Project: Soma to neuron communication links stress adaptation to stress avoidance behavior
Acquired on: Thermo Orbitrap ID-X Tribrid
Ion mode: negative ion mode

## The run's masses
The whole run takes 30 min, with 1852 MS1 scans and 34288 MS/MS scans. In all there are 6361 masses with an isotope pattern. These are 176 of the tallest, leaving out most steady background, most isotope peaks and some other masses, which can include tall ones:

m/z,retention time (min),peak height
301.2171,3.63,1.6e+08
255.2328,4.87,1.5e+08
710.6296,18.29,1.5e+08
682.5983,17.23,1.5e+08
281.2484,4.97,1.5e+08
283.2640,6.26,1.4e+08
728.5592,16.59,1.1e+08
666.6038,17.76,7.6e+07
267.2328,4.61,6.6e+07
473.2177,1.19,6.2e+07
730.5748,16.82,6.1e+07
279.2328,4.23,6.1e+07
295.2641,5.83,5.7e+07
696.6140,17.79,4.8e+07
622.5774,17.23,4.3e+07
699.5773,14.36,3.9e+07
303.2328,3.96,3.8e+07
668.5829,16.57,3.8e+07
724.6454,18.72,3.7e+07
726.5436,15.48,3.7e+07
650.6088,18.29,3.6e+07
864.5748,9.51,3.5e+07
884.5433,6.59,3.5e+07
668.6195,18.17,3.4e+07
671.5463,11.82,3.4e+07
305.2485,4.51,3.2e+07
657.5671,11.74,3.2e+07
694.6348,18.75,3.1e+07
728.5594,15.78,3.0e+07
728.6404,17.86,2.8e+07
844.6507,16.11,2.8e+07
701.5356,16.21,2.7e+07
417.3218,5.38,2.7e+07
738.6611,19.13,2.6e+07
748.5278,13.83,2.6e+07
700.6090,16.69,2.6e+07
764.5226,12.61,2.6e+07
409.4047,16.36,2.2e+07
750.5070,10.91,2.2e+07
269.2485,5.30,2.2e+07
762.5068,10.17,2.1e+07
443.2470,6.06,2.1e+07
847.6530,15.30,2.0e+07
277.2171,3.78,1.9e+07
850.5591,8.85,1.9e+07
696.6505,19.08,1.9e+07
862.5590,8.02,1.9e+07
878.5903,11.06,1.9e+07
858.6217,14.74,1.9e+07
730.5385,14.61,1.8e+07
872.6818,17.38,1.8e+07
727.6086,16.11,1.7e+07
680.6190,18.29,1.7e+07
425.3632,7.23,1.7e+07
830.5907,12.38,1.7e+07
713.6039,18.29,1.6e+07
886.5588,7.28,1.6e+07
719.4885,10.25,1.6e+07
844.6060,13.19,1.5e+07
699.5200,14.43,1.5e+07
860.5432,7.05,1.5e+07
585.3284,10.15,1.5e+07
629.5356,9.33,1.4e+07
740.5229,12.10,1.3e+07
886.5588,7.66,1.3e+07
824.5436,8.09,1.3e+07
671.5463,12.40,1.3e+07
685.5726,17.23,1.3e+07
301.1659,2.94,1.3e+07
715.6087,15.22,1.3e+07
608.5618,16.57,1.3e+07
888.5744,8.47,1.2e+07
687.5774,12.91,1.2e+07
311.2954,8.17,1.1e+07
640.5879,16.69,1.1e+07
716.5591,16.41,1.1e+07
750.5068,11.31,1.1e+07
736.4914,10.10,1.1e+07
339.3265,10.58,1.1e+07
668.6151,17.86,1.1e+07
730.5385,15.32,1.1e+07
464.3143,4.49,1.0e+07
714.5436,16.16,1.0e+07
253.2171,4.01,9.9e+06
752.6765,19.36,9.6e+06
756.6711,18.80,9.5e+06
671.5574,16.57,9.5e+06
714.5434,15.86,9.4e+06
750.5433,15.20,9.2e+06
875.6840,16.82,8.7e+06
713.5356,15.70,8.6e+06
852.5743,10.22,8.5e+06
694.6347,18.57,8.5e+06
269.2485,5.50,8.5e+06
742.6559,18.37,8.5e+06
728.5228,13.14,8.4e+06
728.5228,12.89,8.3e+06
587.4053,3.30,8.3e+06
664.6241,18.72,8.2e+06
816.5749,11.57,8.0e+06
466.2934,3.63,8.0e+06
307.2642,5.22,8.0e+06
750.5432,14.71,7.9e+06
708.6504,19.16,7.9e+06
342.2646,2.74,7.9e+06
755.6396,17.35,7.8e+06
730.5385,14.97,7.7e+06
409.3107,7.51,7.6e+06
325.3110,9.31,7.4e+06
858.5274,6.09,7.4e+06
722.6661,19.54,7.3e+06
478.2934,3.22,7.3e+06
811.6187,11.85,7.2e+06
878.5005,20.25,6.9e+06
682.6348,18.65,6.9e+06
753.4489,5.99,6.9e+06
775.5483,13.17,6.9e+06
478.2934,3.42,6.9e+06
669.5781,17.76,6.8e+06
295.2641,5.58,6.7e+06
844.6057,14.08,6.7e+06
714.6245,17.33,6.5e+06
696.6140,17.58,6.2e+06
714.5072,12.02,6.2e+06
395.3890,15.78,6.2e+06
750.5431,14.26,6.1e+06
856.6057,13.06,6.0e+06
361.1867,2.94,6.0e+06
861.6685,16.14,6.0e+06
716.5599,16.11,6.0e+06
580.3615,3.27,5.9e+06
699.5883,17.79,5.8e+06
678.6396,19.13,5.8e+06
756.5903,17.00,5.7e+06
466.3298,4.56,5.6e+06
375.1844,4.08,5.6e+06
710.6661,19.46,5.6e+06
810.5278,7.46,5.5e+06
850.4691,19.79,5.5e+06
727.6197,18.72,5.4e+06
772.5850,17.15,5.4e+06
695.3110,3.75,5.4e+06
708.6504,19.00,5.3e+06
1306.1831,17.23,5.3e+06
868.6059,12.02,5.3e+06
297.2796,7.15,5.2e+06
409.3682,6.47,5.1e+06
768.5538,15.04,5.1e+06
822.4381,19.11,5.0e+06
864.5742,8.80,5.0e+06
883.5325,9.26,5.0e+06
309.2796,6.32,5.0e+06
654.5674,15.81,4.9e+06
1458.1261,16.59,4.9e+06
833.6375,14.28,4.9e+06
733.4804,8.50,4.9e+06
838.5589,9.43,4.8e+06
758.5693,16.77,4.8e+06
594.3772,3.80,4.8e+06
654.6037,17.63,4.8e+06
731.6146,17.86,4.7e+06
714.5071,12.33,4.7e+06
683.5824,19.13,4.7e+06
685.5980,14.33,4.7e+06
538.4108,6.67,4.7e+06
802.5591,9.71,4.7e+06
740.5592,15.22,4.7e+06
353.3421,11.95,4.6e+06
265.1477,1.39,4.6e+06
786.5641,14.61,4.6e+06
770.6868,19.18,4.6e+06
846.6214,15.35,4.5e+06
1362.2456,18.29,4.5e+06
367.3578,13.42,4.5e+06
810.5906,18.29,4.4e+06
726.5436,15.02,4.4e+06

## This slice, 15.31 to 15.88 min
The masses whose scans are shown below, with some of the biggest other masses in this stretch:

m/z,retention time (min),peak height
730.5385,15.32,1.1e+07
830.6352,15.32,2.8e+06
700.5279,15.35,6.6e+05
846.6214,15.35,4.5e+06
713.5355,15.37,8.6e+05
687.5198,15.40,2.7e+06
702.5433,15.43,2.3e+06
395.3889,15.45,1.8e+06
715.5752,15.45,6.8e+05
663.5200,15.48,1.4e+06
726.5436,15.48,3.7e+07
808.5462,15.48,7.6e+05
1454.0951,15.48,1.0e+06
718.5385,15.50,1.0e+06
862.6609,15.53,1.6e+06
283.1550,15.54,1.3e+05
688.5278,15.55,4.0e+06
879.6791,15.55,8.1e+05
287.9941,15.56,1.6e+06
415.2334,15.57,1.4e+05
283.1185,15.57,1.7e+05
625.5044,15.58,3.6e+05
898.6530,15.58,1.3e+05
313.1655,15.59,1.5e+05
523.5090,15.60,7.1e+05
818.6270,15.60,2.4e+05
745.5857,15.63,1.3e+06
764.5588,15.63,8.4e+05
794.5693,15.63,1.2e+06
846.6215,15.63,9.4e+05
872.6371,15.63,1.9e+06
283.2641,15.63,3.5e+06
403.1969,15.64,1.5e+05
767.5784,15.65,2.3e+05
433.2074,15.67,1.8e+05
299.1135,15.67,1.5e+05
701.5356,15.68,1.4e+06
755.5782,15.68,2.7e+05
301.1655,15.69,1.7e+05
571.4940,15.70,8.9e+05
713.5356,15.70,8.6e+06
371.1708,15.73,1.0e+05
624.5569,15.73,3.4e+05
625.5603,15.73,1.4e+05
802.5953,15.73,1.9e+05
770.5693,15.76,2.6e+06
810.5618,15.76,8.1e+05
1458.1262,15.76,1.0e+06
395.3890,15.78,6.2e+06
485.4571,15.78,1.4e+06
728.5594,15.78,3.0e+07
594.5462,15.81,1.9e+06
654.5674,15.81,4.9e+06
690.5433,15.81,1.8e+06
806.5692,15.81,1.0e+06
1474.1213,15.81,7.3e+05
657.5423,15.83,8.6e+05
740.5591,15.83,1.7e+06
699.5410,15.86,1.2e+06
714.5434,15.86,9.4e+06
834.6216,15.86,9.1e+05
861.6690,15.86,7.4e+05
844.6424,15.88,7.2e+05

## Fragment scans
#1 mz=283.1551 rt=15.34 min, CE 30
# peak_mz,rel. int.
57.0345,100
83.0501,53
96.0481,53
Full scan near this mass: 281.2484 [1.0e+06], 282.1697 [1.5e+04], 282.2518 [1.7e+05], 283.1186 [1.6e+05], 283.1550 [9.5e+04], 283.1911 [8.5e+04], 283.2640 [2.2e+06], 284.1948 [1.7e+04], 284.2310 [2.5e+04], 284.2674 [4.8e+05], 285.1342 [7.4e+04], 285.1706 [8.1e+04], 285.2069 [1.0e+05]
Tentative composition C15H23O5-. The spectrum may be mixed.
Peak assignments:
- 57.0345 = C3H5O-
- 83.0501 = C5H7O-

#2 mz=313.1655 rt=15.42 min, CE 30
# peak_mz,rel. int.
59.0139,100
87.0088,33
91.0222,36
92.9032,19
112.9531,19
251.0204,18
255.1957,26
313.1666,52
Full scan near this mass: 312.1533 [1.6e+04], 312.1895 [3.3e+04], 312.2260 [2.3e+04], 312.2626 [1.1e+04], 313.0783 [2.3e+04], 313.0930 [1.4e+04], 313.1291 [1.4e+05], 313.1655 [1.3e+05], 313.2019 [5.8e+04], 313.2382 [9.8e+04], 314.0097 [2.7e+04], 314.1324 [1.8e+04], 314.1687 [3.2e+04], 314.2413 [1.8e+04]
Tentative composition C16H25O6-. This scan alone may not settle the call. The spectrum may be mixed.
Peak assignments:
- 59.0139 = C2H3O2-
- 87.0088 = C3H3O3-
- 313.1666 = precursor

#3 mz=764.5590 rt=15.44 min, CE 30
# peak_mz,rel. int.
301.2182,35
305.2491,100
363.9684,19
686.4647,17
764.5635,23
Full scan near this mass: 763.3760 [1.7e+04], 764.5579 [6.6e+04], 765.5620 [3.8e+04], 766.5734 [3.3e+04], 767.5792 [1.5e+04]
Likely the lipid PC O-36:5 (C44H80NO7P, [M-H]-).
Peak assignments:
- 305.2491 = C20H33O2-
- 764.5635 = precursor

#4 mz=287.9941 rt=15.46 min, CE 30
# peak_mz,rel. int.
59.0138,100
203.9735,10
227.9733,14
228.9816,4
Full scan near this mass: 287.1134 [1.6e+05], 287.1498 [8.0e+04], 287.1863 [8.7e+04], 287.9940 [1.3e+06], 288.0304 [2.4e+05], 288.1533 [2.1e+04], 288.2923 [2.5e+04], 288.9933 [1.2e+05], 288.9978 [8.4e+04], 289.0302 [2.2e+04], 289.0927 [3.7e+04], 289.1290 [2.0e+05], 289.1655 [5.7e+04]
Ranked ion formulas (unconfirmed): C8H8N3O5P2- 0.63; C6H11NO8PS- 0.29. The first would be C8H9N3O5P2 as [M-H]-. If C8H8N3O5P2-: fragments: 227.9733 C6H4N3O3P2-, 203.9735 C4H4N3O3P2-, 59.0138 C2H3O2-. Neutral losses: C2H4O2 to 227.9733.

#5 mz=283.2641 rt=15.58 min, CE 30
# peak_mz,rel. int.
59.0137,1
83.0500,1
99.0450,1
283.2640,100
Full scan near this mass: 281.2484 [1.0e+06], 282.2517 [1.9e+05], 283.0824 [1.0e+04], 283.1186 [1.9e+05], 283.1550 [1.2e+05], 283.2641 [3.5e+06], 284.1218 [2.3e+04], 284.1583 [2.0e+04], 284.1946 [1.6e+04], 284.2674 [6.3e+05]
Ion C18H35O2-, likely [M-H]- of C18H36O2; structure open.
Peak assignments:
- 59.0137 = C2H3O2-
- 83.0500 = C5H7O-
- 99.0450 = C5H7O2- loss of C13H28
- 283.2640 = precursor

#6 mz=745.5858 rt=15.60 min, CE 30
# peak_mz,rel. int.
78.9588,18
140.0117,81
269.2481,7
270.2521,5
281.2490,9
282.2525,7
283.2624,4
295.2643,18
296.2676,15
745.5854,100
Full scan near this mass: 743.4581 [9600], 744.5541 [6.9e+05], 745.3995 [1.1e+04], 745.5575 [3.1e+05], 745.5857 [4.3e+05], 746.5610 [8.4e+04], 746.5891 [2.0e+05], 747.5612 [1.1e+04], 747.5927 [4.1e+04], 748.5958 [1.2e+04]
[M-H]- of PE-Cer 39:1;O3, C41H83N2O7P.
Peak assignments:
- 78.9588 = O3P-
- 140.0117 = C2H7NO4P-
- 269.2481 = C17H33O2-
- 281.2490 = C18H33O2-
- 295.2643 = C19H35O2-
- 745.5854 = precursor

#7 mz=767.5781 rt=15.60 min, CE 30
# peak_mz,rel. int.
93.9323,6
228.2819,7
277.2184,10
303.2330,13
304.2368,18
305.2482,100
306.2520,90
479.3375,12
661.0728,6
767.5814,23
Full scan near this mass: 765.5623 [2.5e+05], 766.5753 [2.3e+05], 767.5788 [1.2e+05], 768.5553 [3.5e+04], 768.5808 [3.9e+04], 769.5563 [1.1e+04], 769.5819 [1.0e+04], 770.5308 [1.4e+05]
Tentatively the lipid PC O-36:4 (C44H82NO7P, [M-H]-). What was isolated is the M+1 isotope of that ion.

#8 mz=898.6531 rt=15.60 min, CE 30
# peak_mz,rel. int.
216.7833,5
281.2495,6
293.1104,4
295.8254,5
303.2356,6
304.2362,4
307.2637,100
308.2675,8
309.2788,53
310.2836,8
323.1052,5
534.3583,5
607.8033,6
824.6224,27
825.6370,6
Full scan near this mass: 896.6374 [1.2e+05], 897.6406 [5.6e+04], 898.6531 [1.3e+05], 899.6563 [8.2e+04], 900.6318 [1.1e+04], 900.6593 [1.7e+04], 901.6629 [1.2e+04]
The ion is C50H93NO10P-. Class: Glycerophospholipids.
Peak assignments:
- 281.2495 = C18H33O2-
- 307.2637 = C20H35O2-
- 323.1052 = C16H20O5P-
- 825.6370 = C48H90O8P- loss of C2H3NO2

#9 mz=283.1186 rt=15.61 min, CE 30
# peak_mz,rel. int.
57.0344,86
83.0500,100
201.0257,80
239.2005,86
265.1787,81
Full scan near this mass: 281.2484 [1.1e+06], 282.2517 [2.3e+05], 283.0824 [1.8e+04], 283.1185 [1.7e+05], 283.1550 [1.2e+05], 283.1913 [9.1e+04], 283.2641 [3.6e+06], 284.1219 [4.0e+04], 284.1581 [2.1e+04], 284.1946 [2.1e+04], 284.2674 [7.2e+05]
The ion is C14H19O6-. This scan alone may not settle the call. The spectrum may be mixed.

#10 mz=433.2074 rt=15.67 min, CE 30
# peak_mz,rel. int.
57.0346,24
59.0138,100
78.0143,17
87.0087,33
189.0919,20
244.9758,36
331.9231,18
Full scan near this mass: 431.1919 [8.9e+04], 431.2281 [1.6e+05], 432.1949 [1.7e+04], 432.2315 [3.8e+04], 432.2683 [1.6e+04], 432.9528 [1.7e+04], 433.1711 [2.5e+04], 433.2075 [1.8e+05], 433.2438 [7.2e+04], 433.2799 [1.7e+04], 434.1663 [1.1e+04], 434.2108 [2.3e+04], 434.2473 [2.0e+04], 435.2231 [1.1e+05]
Tentative composition C20H33O10-. Another ion of the same compound would help confirm this.
Peak assignments:
- 57.0346 = C3H5O-
- 59.0138 = C2H3O2-
- 87.0087 = C3H3O3-
- 189.0919 = C12H13O2-

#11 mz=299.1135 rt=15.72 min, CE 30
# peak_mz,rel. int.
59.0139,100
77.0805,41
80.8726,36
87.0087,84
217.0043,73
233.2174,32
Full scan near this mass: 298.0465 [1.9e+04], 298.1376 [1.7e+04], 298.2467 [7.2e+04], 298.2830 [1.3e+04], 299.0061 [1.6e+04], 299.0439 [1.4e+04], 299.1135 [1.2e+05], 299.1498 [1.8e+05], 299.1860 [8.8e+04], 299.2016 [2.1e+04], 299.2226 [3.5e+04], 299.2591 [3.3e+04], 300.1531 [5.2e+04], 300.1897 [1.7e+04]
Tentative composition C14H19O7-. This scan alone may not settle the call. The spectrum may be mixed.
Peak assignments:
- 59.0139 = C2H3O2-
- 87.0087 = C3H3O3-

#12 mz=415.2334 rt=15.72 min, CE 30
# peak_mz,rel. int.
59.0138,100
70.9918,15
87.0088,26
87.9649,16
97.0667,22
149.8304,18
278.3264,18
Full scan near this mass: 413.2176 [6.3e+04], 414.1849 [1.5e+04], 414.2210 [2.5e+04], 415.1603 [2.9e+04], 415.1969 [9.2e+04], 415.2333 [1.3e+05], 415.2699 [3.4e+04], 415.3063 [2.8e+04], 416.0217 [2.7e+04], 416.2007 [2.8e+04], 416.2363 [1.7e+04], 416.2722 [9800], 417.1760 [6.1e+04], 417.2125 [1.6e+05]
The ion is C21H35O8-. This scan alone may not settle the call. The spectrum may be mixed.
Peak assignments:
- 59.0138 = C2H3O2-
- 87.0088 = C3H3O3-
- 97.0667 = C6H9O-

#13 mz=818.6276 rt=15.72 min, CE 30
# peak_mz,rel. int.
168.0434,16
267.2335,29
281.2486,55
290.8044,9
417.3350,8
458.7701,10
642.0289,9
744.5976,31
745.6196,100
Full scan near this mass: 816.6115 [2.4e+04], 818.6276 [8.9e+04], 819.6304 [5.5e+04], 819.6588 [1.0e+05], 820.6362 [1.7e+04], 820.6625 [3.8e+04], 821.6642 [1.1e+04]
The ion is C45H89NO9P-. This scan alone may not settle the call.

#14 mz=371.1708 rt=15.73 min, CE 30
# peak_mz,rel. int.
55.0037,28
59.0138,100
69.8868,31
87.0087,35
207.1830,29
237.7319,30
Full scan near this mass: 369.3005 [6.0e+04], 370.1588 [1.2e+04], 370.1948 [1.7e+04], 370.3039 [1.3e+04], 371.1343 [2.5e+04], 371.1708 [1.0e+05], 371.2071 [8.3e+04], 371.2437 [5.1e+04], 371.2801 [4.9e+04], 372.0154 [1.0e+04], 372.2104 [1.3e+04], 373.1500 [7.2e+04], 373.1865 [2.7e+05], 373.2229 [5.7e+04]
Tentative composition C18H27O8-. This scan alone may not settle the call. The spectrum may be mixed.
Peak assignments:
- 59.0138 = C2H3O2-
- 87.0087 = C3H3O3-

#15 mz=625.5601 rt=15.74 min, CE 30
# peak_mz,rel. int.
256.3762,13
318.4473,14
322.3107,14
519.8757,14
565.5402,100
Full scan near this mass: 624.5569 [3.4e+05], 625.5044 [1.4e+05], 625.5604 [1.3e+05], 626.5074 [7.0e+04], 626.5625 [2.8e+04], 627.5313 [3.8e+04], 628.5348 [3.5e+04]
The ion is C38H74NO5-. What was isolated is the M+1 isotope of that ion. The spectrum may be mixed.

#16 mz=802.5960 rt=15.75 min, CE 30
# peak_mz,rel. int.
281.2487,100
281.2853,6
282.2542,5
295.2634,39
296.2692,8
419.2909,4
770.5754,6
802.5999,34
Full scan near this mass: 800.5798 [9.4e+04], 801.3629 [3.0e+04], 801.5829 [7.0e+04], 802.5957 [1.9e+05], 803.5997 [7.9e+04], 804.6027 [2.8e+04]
Likely the lipid PS O-38:1 (C44H86NO9P, [M-H]-).
Peak assignments:
- 281.2487 = C18H33O2-
- 281.2853 = C19H37O-
- 295.2634 = C19H35O2-
- 802.5999 = precursor

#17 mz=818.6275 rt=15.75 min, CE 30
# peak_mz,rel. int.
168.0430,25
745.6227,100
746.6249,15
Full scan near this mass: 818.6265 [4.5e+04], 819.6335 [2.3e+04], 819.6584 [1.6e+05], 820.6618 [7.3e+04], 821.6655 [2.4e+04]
The ion is C45H89NO9P-. This scan alone may not settle the call.

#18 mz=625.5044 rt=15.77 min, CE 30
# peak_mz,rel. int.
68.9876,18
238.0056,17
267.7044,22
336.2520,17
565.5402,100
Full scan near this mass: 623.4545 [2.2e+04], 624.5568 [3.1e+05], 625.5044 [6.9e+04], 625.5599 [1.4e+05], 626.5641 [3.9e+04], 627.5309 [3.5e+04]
Reads as inorganic or metal-containing ion. The spectrum may be mixed.

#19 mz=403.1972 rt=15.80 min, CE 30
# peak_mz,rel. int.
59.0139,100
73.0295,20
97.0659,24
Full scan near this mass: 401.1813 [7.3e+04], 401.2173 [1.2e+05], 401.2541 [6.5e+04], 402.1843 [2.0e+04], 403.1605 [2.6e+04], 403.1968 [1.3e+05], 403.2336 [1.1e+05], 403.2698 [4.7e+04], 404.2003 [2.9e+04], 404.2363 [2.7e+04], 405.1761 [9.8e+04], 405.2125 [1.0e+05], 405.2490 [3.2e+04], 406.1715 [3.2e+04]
The ion is C19H31O9-. This scan alone may not settle the call. The spectrum may be mixed.
Peak assignments:
- 59.0139 = C2H3O2-
- 73.0295 = C3H5O2-
- 97.0659 = C6H9O-

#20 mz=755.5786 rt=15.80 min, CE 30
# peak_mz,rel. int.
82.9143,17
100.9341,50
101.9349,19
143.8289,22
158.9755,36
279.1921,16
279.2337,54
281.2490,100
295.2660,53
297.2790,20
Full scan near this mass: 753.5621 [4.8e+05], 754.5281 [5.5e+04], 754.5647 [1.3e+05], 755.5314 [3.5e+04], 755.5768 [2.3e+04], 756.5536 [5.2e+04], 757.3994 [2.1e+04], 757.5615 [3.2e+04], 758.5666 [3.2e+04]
Tentative composition C43H81NO7P-. What was isolated is the M+1 isotope of that ion. The spectrum may be mixed.

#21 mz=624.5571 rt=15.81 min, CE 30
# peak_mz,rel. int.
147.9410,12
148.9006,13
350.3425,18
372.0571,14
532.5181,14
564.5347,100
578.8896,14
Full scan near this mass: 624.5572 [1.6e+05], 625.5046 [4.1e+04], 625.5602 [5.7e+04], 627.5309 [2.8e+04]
Tentatively the lipid Cer 36:1;O2 (C36H71NO3, [M+CH3COO]-).
Peak assignments:
- 350.3425 = C23H44NO-
- 564.5347 = C36H70NO3- loss of C2H4O2

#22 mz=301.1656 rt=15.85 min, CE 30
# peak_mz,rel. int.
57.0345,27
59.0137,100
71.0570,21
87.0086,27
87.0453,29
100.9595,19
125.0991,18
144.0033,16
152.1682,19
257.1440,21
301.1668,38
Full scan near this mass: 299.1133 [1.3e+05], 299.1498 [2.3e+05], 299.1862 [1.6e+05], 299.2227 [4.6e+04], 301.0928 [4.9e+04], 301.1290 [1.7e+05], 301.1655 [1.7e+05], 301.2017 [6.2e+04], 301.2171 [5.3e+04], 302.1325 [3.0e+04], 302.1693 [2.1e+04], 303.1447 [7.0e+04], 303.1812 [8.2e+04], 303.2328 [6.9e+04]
The ion is C15H25O6-. This scan alone may not settle the call. The spectrum may be mixed.
Peak assignments:
- 57.0345 = C3H5O-
- 59.0137 = C2H3O2-
- 87.0086 = C3H3O3-
- 87.0453 = C4H7O2-
- 301.1668 = precursor

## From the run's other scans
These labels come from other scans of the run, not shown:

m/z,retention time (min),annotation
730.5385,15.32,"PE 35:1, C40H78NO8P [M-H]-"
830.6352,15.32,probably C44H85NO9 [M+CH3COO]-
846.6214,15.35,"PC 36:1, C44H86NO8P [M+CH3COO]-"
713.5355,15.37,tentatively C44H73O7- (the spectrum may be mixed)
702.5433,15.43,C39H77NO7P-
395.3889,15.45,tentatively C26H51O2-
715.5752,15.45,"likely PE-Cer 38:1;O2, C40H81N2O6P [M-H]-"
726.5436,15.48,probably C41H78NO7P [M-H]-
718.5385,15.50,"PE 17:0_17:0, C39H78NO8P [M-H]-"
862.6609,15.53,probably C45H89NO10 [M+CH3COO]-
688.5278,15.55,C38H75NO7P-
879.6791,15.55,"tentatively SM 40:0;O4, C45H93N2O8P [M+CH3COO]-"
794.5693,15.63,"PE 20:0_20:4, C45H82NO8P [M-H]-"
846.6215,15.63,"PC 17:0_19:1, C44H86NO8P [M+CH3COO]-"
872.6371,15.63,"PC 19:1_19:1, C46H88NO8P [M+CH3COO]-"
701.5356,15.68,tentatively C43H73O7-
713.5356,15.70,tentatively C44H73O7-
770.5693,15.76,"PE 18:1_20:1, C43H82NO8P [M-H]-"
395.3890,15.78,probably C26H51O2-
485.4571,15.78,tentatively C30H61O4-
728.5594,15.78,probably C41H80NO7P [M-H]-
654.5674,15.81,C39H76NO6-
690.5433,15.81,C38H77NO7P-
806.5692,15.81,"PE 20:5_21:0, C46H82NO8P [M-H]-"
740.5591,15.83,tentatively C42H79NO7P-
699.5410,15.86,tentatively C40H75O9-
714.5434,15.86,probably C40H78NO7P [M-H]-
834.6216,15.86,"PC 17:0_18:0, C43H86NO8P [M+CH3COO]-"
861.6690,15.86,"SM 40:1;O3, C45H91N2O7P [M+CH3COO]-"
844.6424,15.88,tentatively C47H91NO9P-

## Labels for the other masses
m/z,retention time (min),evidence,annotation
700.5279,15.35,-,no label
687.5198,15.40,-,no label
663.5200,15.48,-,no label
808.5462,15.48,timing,probably [M-H+CH3COONa]- of the molecule that gives 726.5436 (C41H78NO7P)
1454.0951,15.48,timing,probably [2M-H]- of the molecule that gives 726.5436 (C41H78NO7P)
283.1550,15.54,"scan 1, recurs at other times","tentatively C15H23O5- (the spectrum may be mixed) (perhaps background, or a peak's tail)"
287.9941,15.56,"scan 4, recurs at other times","no label (perhaps background, or a peak's tail)"
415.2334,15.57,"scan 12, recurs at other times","probably C21H35O8- (the spectrum may be mixed) (perhaps background, or a peak's tail)"
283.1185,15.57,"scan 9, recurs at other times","probably C14H19O6- (the spectrum may be mixed) (perhaps background, or a peak's tail)"
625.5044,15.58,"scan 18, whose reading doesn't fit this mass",no label
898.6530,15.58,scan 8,C50H93NO10P-
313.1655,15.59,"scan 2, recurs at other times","tentatively C16H25O6- (the spectrum may be mixed) (perhaps background, or a peak's tail)"
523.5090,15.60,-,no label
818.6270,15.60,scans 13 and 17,probably C45H89NO9P-
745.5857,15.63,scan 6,"PE-Cer 39:1;O3, C41H83N2O7P [M-H]-"
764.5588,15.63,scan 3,"likely PC O-36:5, C44H80NO7P [M-H]-"
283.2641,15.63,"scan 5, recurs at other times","probably C18H36O2 [M-H]- (perhaps background, or a peak's tail)"
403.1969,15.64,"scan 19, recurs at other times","probably C19H31O9- (the spectrum may be mixed) (perhaps background, or a peak's tail)"
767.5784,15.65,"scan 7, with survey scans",probably an isotope peak of 766.5752
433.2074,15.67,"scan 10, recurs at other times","tentatively C20H33O10- (perhaps background, or a peak's tail)"
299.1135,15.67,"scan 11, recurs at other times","tentatively C14H19O7- (the spectrum may be mixed) (perhaps background, or a peak's tail)"
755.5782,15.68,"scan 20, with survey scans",probably an isotope peak of 754.5742
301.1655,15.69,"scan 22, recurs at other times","probably C15H25O6- (the spectrum may be mixed) (perhaps background, or a peak's tail)"
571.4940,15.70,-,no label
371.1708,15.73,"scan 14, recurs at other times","tentatively C18H27O8- (the spectrum may be mixed) (perhaps background, or a peak's tail)"
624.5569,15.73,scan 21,"tentatively Cer 36:1;O2, C36H71NO3 [M+CH3COO]-"
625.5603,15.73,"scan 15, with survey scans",probably an isotope peak of 624.5569
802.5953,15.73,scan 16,"likely PS O-38:1, C44H86NO9P [M-H]-"
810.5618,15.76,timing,probably [M-H+CH3COONa]- of the molecule that gives 728.5594 (C41H80NO7P)
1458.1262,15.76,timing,probably [2M-H]- of the molecule that gives 728.5594 (C41H80NO7P)
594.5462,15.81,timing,probably [M-H]- of the molecule that gives 654.5674 (C37H73NO4)
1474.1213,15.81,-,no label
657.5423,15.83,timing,probably [M+NO3]- of the molecule that gives 654.5674 (C37H73NO4)

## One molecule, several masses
- At 15.48 min, 3 masses probably come from one molecule, C41H78NO7P: 726.5436 [M-H]-, 808.5462 [M-H+CH3COONa]- and 1454.0951 [2M-H]-.
- At 15.78 min, 3 masses probably come from one molecule, C41H80NO7P: 728.5594 [M-H]-, 810.5618 [M-H+CH3COONa]- and 1458.1262 [2M-H]-.
- At 15.81 min, 3 masses probably come from one molecule, C37H73NO4: 654.5674 [M+CH3COO]-, 594.5462 [M-H]- and 657.5423 [M+NO3]-.